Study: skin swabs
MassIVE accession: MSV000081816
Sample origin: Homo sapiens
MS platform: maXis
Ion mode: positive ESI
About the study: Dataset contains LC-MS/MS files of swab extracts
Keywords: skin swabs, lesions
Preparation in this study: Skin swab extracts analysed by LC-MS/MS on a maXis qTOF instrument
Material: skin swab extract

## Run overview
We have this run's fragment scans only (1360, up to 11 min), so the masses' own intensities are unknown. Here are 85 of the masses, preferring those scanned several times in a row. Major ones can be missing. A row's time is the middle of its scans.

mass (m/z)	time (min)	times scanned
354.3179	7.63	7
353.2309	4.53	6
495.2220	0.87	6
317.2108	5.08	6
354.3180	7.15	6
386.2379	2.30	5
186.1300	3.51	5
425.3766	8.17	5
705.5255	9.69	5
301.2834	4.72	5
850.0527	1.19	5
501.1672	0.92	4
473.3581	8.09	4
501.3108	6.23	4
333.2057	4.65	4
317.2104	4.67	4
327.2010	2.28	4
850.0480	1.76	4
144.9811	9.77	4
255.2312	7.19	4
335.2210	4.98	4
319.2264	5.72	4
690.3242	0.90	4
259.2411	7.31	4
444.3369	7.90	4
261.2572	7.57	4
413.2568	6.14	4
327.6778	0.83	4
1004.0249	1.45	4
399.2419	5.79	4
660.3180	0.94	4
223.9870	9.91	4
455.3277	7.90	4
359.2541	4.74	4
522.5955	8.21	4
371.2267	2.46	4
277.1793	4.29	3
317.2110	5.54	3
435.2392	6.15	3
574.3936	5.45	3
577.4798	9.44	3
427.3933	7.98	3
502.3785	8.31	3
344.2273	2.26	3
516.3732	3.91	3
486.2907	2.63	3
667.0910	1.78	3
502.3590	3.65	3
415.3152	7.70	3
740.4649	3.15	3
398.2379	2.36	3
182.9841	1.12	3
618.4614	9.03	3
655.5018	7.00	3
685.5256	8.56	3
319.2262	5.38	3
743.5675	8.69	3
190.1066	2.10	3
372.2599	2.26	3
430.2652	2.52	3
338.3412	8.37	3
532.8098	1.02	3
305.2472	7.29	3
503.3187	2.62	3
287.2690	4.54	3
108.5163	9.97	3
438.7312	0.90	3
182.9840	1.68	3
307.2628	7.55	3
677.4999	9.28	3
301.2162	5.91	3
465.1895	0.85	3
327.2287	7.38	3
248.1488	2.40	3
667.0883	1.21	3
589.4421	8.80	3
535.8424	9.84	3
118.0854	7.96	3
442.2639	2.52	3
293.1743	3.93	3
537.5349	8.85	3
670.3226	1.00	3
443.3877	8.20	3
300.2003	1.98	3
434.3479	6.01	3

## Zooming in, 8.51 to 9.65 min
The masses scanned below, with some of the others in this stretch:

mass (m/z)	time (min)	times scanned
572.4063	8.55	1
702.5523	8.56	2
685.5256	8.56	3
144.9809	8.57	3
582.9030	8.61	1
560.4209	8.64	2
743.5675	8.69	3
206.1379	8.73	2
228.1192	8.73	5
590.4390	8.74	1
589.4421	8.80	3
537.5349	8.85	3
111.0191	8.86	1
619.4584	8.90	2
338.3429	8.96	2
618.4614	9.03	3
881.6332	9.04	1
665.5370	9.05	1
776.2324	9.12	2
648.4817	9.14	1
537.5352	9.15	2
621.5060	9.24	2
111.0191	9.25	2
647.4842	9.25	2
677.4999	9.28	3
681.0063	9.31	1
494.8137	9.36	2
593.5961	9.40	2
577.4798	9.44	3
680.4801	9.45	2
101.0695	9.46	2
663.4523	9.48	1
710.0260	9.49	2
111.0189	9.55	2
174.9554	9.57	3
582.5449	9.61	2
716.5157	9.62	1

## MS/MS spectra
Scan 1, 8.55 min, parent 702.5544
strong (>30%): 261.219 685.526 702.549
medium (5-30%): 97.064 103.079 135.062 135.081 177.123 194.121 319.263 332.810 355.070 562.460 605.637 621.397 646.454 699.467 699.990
Neutral losses: NH3 to 685.526.

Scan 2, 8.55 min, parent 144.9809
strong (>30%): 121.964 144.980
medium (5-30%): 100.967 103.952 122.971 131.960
Likely iron adduct ion: FeC3H7NO2+. This scan alone may not settle the call. Confidence 0.93.

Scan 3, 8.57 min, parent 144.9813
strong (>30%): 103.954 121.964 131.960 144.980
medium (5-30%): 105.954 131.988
Likely iron adduct ion: FeC3H7NO2+. Confidence 0.95.

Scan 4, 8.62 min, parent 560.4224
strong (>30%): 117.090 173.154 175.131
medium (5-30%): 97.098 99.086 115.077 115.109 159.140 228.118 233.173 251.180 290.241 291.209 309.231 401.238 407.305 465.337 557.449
Fragments with one fitting formula: 115.077 C6H11O2+.

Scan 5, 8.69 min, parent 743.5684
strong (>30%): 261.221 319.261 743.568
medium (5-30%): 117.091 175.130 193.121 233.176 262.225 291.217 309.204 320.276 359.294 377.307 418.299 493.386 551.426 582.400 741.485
Ranked ion formulas (unconfirmed): C41H80N2O7P+, score 0.09.

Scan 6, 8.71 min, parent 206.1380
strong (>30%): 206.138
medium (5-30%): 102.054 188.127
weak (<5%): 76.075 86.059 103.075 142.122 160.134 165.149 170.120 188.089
Likely Dexpanthenol, CC(C)(CO)C(O)C(=O)NCCCO or a close isomer (C9H19NO4, [M+H]+). Confidence 0.72.
Ranked candidates for C9H19NO4 [M+H]+: Dexpanthenol, CC(C)(CO)C(O)C(=O)NCCCO 0.41 | other 0.59
Peaks: 76.075 C3H10NO+ | 86.059 C4H8NO+ | 102.054 C4H8NO2+ | 103.075 C5H11O2+ | 142.122 C8H16NO+ (CH2O2 + H2O lost) | 160.134 C8H18NO2+ (CH2O2 lost) | 188.127 C9H18NO3+ (H2O lost) | 206.138 C9H20NO4+ precursor

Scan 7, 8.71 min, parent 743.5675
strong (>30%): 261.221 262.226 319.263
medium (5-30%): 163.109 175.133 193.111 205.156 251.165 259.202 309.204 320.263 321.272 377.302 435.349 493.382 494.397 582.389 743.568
Ranked ion formulas (unconfirmed): C41H80N2O7P+, score 0.11.

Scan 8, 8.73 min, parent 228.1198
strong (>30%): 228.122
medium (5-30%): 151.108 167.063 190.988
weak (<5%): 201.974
Ion formula C9H19NNaO4+; adduct and structure open. Another ion of the same compound would help confirm this.

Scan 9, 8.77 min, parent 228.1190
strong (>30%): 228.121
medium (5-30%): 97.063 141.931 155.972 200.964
Ion formula C9H19NNaO4+; adduct and structure open. Another ion of the same compound would help confirm this.

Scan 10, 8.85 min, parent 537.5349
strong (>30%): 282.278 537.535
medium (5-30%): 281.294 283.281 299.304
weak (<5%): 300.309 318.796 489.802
[M+H]+ of C34H68N2O2; a weak lead is N-[2-(hexadecanoylamino)ethyl]hexadecanamide, CCCCCCCCCCCCCCCC(=O)NCCNC(=O)CCCCCCCCCCCCCCC or something close to it. Confidence 0.64. Likely class: Fatty Acyls.
Peaks: 281.294 C18H37N2+ | 282.278 C18H36NO+ | 299.304 C18H39N2O+ | 537.535 C34H69N2O2+ precursor

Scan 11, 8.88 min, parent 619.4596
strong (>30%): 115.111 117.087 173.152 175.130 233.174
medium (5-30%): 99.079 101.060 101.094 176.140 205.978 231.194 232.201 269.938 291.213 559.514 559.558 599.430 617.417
Unknown.

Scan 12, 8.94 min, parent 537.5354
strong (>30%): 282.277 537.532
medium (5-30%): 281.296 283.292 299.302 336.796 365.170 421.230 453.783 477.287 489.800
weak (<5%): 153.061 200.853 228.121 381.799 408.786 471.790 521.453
Tentative composition C34H69N2O2+. Confidence 0.57.
Ranked candidates for C34H68N2O2 [M+H]+: N-[2-(hexadecanoylamino)ethyl]hexadecanamide, CCCCCCCCCCCCCCCC(=O)NCCNC(=O)CCCCCCCCCCCCCCC 0.38 | 2-hexyl-N-[2-(2-hexyldecanoylamino)ethyl]decanamide, CCCCCCCCC(CCCCCC)C(=O)NCCNC(=O)C(CCCCCC)CCCCCCCC 0.04 | other 0.58
Peaks: 281.296 C18H37N2+ | 282.277 C18H36NO+ | 537.532 C34H69N2O2+ precursor

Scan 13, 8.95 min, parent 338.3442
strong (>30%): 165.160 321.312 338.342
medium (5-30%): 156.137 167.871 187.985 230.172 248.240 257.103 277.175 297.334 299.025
Tentative composition C22H44NO+. This scan alone may not settle the call.

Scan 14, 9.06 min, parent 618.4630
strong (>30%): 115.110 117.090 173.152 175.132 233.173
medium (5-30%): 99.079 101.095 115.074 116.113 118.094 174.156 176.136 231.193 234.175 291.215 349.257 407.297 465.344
Ranked ion formulas (unconfirmed): C33H64NO9+, score 0.08.

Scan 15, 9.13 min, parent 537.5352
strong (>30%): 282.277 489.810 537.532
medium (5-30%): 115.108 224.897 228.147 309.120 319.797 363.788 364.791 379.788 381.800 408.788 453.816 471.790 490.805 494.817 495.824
Tentative composition C34H69N2O2+. This scan alone may not settle the call.

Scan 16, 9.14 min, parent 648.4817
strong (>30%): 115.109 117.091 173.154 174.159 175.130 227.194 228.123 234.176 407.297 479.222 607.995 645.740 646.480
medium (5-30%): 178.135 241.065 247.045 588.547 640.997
Fragments with one fitting formula: 174.159 C8H20N3O+.

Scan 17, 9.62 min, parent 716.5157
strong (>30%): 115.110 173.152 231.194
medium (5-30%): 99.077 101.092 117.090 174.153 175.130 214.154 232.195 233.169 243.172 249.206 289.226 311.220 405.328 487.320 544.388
Tentative composition C35H74NO13+. The call may need more than this one scan. Confidence 0.57.
Ranked candidates for C35H70O13 [M+NH4]+: CCCCCCCCCCCCCOCCOCCOCCOCCOCCOCCOCCOCCOCCOCCOCC(=O)O 0.26 | other 0.74
Peaks: 115.110 C7H15O+ | 117.090 C6H13O2+ | 173.152 C10H21O2+ | 231.194 C13H27O3+ | 243.172 C17H23O+ | 249.206 C13H29O4+ | 311.220 C18H31O4+

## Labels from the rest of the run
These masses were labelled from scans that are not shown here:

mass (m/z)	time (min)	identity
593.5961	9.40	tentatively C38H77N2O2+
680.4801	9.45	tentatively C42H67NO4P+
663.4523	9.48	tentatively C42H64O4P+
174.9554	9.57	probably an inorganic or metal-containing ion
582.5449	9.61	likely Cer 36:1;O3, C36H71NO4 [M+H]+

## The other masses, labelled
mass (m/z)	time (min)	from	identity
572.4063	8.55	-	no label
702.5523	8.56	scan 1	no label
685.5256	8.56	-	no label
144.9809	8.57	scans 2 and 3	probably an iron adduct ion
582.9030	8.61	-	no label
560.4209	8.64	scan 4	no label
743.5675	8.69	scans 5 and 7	no label
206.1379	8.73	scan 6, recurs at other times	likely Dexpanthenol or an isomer, C9H19NO4 [M+H]+ (perhaps background, or a peak's tail)
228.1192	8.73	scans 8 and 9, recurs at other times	probably C9H19NNaO4+ (perhaps background, or a peak's tail)
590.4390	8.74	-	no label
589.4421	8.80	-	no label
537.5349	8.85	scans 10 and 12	tentatively N-[2-(hexadecanoylamino)ethyl]hexadecanamide or an isomer, C34H68N2O2 [M+H]+, usually a lab contaminant
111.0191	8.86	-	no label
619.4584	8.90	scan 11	no label
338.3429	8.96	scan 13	tentatively C22H44NO+
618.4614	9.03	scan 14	no label
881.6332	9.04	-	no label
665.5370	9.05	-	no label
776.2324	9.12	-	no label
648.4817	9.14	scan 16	no label
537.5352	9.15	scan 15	tentatively C34H69N2O2+
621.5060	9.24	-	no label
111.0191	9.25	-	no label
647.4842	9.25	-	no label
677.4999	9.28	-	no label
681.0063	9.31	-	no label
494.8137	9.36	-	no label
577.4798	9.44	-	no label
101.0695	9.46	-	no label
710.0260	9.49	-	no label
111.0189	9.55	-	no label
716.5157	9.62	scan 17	tentatively C35H74NO13+